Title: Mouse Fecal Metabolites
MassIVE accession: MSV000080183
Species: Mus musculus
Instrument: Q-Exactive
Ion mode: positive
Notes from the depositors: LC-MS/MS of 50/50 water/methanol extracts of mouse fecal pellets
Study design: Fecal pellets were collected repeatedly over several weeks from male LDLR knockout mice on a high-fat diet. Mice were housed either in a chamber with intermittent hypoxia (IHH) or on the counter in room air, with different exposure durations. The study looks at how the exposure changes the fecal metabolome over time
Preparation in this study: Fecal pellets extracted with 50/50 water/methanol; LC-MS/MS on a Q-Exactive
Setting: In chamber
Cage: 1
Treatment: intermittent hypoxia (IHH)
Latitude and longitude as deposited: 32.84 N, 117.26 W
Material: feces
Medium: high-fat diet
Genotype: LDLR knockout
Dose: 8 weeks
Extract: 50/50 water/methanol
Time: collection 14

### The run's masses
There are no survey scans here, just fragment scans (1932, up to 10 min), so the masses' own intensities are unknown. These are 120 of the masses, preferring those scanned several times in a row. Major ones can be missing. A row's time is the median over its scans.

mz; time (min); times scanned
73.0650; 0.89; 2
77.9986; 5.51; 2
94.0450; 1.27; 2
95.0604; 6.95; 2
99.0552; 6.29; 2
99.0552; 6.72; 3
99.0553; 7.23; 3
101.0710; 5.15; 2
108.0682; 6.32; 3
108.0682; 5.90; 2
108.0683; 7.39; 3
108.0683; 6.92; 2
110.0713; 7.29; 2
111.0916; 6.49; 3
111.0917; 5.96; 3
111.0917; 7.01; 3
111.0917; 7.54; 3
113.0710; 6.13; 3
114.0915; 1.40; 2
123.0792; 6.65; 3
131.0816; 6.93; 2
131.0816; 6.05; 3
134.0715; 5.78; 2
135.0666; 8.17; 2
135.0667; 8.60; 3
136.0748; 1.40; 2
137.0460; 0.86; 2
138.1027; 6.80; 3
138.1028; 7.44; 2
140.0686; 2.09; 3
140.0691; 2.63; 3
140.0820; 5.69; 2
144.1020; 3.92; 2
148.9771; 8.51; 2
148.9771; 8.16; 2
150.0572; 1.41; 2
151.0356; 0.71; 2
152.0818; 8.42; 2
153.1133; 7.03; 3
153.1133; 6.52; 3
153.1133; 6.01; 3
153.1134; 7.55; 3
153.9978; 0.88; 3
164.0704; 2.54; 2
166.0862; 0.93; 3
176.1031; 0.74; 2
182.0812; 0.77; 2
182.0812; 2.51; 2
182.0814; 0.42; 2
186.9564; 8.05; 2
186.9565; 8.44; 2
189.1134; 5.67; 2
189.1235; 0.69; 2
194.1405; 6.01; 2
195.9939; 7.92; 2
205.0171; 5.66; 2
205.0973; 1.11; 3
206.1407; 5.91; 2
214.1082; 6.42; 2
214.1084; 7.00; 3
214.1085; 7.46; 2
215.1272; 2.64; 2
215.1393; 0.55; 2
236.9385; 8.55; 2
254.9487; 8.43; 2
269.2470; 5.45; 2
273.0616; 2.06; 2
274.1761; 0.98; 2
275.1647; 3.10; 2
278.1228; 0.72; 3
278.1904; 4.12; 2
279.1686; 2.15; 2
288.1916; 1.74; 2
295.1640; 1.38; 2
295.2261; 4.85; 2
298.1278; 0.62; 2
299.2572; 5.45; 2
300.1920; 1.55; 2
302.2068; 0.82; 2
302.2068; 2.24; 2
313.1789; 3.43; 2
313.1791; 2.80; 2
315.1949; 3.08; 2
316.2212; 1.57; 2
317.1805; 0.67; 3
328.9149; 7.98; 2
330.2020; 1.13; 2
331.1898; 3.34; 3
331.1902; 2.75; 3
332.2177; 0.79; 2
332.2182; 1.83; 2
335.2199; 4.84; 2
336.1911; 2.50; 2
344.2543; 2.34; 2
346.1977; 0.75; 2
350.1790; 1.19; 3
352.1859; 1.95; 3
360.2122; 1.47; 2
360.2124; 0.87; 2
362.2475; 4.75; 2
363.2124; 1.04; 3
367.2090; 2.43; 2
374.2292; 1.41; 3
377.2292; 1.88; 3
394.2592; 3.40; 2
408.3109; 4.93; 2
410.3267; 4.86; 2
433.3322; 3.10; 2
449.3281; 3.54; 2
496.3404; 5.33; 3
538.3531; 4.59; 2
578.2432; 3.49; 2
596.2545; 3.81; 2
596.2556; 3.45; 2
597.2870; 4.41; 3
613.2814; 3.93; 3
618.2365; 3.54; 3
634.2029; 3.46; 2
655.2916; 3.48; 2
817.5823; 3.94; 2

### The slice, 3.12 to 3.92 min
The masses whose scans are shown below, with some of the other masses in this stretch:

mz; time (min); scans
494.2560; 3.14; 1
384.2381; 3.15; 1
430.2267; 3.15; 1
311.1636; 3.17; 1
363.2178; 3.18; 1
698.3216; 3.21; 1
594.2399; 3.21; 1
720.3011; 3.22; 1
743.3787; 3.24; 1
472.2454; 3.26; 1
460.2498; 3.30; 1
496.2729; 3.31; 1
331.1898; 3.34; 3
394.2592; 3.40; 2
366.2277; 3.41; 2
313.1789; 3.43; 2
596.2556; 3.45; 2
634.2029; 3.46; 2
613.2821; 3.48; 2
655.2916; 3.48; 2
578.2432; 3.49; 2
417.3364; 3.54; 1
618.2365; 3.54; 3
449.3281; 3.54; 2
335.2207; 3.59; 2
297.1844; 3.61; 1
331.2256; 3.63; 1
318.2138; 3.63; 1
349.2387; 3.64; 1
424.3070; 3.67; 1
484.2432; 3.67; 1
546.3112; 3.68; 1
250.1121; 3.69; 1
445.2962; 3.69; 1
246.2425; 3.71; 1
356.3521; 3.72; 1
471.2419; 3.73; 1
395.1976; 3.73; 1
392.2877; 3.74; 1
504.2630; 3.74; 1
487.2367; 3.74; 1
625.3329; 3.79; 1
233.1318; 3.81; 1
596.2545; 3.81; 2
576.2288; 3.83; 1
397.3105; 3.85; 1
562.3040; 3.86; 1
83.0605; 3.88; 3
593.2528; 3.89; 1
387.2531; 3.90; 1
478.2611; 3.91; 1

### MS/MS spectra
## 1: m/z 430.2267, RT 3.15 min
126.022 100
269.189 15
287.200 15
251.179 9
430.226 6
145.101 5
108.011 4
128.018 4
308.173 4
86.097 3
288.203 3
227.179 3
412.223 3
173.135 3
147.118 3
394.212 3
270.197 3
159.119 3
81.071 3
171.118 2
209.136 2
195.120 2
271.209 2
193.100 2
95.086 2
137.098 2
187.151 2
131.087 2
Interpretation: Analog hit: taurohyocholic acid | CC(CCC(=O)NCCS(=O)(=O)O)C1CCC2C3C(O)C(O)C4CC(O)CCC4(C)C3CCC12C | [M+H-H2O]+ | delta -68.0626 | -C5H8. Ion formula C21H36NO6S+. The link is tentative.
Peaks:
430.226 precursor
287.200 C19H27O2+
269.189 C19H25O+
251.179 C19H23+
145.101 C11H13+
126.022 C2H8NO3S+
108.011 C2H6NO2S+
95.086 C7H11+
81.071 C6H9+

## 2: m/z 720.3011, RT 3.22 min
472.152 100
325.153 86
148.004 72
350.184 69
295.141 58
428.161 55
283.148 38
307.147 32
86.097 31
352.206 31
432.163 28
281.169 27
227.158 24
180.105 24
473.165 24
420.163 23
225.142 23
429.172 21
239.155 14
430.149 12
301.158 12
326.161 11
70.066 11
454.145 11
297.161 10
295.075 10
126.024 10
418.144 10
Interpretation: Best ion formula, uncertain: C35H47N5NaO8S+. (p = 0.58).
Peaks:
281.169 C15H25N2OS+
227.158 C12H23N2S+
225.142 C12H21N2S+
180.105 C7H18NO2S+
86.097 C5H12N+
70.066 C4H8N+

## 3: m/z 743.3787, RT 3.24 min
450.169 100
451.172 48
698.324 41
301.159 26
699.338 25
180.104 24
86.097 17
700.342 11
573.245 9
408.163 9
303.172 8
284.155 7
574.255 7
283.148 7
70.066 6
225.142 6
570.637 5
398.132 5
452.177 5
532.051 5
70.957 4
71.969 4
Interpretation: Neutral losses: C2H7N to 698.324. By mass alone: 86.097 C5H12N+, 70.066 C4H8N+. Commonly read as 86.097 (leucine or isoleucine immonium), though other structures fit.

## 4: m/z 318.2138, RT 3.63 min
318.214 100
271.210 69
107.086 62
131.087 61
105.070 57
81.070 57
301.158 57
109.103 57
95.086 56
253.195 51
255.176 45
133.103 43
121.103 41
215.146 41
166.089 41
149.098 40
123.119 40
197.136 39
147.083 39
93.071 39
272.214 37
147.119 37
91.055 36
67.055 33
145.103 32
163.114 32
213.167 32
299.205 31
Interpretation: Best ion formula, uncertain: C20H29O3+. What was isolated is the M+1 isotope of that ion.

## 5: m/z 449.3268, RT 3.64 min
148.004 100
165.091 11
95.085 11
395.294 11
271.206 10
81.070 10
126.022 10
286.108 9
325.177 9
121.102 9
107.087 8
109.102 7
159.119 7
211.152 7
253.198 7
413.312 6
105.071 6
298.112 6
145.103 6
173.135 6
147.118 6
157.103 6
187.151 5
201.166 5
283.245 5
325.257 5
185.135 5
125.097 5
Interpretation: The ion is C27H45O5+. This scan alone may not settle the call. Some main peaks are unassigned, so the spectrum may be mixed.

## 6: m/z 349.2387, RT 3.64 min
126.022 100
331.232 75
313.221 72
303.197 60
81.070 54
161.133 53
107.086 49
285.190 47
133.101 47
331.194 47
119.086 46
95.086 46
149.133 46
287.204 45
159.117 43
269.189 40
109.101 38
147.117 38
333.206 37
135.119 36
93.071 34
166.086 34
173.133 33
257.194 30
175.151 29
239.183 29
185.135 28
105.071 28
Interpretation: The ion is C21H33O4+.

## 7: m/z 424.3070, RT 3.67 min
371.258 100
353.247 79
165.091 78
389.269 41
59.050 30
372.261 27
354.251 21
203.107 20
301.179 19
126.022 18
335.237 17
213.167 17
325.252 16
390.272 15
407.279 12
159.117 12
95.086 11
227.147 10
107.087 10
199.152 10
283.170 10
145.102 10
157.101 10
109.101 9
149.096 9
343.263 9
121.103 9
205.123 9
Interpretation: Tentatively 3-alpha-7-beta-12-keto, CC(CCC(=O)O)C1CCC2C3C(O)CC4CC(O)CCC4(C)C3CC(=O)C12C (C24H38O5, [M+NH4]+). (p = 0.56). Class: Steroids and steroid derivatives.
Peaks:
407.279 C24H39O5+ (loss of NH3)
389.269 C24H37O4+ (loss of H2O + NH3)
371.258 C24H35O3+ (loss of 2 H2O + NH3)
353.247 C24H33O2+
343.263 C23H35O2+
335.237 C24H31O+
325.252 C23H33O+
205.123 C13H17O2+
203.107 C13H15O2+
165.091 C10H13O2+
159.117 C12H15+
157.101 C12H13+
149.096 C10H13O+
145.102 C11H13+
109.101 C8H13+
95.086 C7H11+
59.050 C3H7O+
Structure candidates for C24H38O5 [M+NH4]+, most likely first:
3-alpha-7-beta-12-keto, CC(CCC(=O)O)C1CCC2C3C(O)CC4CC(O)CCC4(C)C3CC(=O)C12C, p=56%
7-Ketodeoxycholic acid, CC(CCC(=O)O)C1CCC2C3C(=O)CC4CC(O)CCC4(C)C3CC(O)C12C, p=12%
not listed, p=32%

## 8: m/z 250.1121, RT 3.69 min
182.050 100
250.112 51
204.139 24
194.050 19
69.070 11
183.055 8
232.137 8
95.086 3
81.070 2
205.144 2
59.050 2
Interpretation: Tentatively N-(3-methylbut-2-enyl)-2-methylsulfanyl-7H-purin-6-amine, CSc1nc(NCC=C(C)C)c2[nH]cnc2n1 (C11H15N5S, [M+H]+). (p = 0.68). Class: Imidazopyrimidines.
Peaks:
250.112 precursor
194.050 C7H8N5S+ (loss of C4H8)
182.050 C6H8N5S+ (loss of C5H8)
69.070 C5H9+
Structure candidates for C11H15N5S [M+H]+, most likely first:
N-(3-methylbut-2-enyl)-2-methylsulfanyl-7H-purin-6-amine, CSc1nc(NCC=C(C)C)c2[nH]cnc2n1, p=68%
not listed, p=32%

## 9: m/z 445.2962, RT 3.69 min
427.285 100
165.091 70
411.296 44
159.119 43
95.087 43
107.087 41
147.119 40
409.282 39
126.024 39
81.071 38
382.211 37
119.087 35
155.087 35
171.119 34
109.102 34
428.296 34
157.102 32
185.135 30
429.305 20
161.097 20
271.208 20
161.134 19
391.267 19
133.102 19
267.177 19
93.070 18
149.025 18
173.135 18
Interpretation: The ion is C27H41O5+.

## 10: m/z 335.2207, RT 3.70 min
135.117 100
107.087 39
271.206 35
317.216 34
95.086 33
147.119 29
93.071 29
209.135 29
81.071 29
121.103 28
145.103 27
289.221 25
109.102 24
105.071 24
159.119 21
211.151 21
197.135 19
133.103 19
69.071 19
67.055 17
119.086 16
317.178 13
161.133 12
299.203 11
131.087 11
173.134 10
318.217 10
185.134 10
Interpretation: The ion is C20H31O4+. This scan alone may not settle the call.

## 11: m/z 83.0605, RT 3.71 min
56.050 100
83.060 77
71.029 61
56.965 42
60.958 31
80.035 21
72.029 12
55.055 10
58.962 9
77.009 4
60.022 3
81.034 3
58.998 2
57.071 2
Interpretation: The ion is C4H7N2+. This scan alone may not settle the call.

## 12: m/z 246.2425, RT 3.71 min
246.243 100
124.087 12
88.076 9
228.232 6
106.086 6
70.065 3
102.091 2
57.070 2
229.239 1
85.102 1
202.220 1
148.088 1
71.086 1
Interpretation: The ion is C14H32NO2+. (p = 1.00). Class: Fatty Acyls.
Peaks:
246.243 precursor
228.232 C14H30NO+ (loss of H2O)
85.102 C6H13+
71.086 C5H11+
57.070 C4H9+

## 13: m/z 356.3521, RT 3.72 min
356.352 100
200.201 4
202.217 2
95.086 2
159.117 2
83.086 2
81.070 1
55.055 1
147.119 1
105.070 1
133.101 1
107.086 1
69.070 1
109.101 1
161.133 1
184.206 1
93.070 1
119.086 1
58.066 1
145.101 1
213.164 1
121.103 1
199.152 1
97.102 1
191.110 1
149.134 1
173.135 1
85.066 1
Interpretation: Best ion formula, uncertain: C22H46NO2+. (p = 0.71).
Peaks:
356.352 precursor
202.217 C12H28NO+
200.201 C12H26NO+
184.206 C12H26N+
161.133 C12H17+
133.101 C10H13+
119.086 C9H11+
109.101 C8H13+
107.086 C8H11+
105.070 C8H9+
97.102 C7H13+
95.086 C7H11+
93.070 C7H9+
85.066 C5H9O+
83.086 C6H11+
81.070 C6H9+
69.070 C5H9+
58.066 C3H8N+
55.055 C4H7+

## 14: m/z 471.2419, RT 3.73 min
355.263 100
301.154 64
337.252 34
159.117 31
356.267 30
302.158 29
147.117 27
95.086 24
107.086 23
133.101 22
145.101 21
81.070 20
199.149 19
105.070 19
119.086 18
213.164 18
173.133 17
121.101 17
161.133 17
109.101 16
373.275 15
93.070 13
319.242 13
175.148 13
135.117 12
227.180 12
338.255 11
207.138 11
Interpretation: Best ion formula, uncertain: C24H39O7S+. (p = 0.74). Class: Steroids and steroid derivatives.
Peaks:
373.275 C24H37O3+ (loss of H2O4S)
227.180 C17H23+
213.164 C16H21+
207.138 C13H19O2+
199.149 C15H19+
175.148 C13H19+
173.133 C13H17+
161.133 C12H17+
159.117 C12H15+
147.117 C11H15+
145.101 C11H13+
135.117 C10H15+
133.101 C10H13+
121.101 C9H13+
119.086 C9H11+
109.101 C8H13+
107.086 C8H11+
105.070 C8H9+
95.086 C7H11+
93.070 C7H9+
81.070 C6H9+

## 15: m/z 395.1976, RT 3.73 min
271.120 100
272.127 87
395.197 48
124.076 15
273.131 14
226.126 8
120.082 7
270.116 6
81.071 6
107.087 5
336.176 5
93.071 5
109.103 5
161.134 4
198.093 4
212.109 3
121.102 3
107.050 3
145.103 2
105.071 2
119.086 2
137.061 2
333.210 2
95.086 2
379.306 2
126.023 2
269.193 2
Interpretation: Best ion formula, uncertain: C23H27N2O4+. (p = 0.81).
Peaks:
395.197 precursor
272.127 C16H18NO3+
271.120 C16H17NO3+•
124.076 C7H10NO+
93.071 C7H9+
81.071 C6H9+

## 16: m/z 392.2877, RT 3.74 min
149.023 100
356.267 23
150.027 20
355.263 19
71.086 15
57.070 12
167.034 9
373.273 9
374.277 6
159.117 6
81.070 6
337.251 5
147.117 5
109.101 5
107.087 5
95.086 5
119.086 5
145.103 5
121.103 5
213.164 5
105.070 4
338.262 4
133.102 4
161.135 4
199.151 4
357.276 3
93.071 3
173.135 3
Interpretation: The ion is C24H39O4+. (p = 0.97) Class: Steroids and steroid derivatives. What was isolated is the M+1 isotope of that ion.

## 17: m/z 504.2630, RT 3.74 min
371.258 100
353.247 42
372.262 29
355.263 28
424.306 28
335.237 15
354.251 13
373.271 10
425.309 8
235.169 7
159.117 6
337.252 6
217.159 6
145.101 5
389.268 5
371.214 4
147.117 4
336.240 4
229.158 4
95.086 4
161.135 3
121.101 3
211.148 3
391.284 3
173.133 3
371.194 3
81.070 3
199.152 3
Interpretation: Best ion formula, uncertain: C24H42NO8S+.

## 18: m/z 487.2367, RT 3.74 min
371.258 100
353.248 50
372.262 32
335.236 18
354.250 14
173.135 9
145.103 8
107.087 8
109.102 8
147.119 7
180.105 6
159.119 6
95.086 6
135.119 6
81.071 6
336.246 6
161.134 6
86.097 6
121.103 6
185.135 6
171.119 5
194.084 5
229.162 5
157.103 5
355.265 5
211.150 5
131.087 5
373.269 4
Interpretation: Best ion formula, uncertain: C24H39O8S+. This scan alone may not settle the call.

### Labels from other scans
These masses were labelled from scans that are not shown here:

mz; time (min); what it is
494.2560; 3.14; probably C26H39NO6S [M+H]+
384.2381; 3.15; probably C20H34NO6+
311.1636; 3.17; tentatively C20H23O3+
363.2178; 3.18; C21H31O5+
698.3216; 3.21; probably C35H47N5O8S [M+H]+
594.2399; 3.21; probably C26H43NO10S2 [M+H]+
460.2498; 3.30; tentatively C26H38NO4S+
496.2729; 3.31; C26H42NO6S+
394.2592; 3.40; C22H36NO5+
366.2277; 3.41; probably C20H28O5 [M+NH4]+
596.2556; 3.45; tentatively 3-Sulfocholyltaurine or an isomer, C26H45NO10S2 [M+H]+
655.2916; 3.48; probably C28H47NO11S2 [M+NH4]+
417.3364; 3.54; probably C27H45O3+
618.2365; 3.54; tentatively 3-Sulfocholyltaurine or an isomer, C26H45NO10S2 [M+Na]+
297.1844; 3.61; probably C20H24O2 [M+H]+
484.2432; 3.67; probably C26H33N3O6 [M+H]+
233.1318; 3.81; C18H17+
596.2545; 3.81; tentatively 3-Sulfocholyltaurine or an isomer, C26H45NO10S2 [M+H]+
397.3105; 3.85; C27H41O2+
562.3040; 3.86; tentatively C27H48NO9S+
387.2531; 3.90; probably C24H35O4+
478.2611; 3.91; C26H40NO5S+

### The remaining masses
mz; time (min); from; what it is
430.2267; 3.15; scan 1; C21H36NO6S+
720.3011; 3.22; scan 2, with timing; probably [M+Na]+ of the molecule that gives 698.3216 (C35H47N5O8S)
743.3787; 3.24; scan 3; unknown
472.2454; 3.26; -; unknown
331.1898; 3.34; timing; probably [M+H-H2O]+ of the molecule that gives 366.2277 (C20H28O5)
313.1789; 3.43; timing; probably [M+H-2H2O]+ of the molecule that gives 366.2277 (C20H28O5)
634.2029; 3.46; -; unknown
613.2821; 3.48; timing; probably [M+NH4]+ of the molecule that gives 596.2556 (tentatively 3-Sulfocholyltaurine or an isomer)
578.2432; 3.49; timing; probably [M+H-H2O]+ of the molecule that gives 596.2556 (tentatively 3-Sulfocholyltaurine or an isomer)
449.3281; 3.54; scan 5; probably C27H45O5+ (the spectrum may be mixed)
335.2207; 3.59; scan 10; probably C20H31O4+
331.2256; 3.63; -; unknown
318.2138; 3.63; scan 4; perhaps an isotope peak of C20H29O3+
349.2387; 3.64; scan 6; probably C21H33O4+
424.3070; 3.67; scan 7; tentatively 3-alpha-7-beta-12-keto, C24H38O5 [M+NH4]+
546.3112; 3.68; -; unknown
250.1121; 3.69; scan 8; tentatively N-(3-methylbut-2-enyl)-2-methylsulfanyl-7H-purin-6-amine, C11H15N5S [M+H]+
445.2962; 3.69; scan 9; probably C27H41O5+
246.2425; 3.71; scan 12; C14H32NO2+
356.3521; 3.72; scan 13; tentatively C22H46NO2+
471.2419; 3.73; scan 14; tentatively C24H39O7S+
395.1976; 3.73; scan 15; tentatively C23H27N2O4+
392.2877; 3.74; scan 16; perhaps an isotope peak of C24H39O4+
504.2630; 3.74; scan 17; tentatively C24H42NO8S+
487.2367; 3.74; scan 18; tentatively C24H39O8S+
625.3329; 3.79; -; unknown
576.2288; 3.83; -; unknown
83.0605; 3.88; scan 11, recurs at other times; probably C4H7N2+ (perhaps background, or a peak's tail)
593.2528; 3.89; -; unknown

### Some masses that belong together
- At 3.21 min, 2 masses probably come from one molecule, C35H47N5O8S: 698.3216 [M+H]+ and 720.3011 [M+Na]+.
- At 3.41 min, 3 masses probably come from one molecule, C20H28O5: 366.2277 [M+NH4]+, 331.1898 [M+H-H2O]+ and 313.1789 [M+H-2H2O]+.
- At 3.45 min, 3 masses probably come from one molecule, tentatively 3-Sulfocholyltaurine or an isomer (C26H45NO10S2): 596.2556 [M+H]+, 613.2821 [M+NH4]+ and 578.2432 [M+H-H2O]+.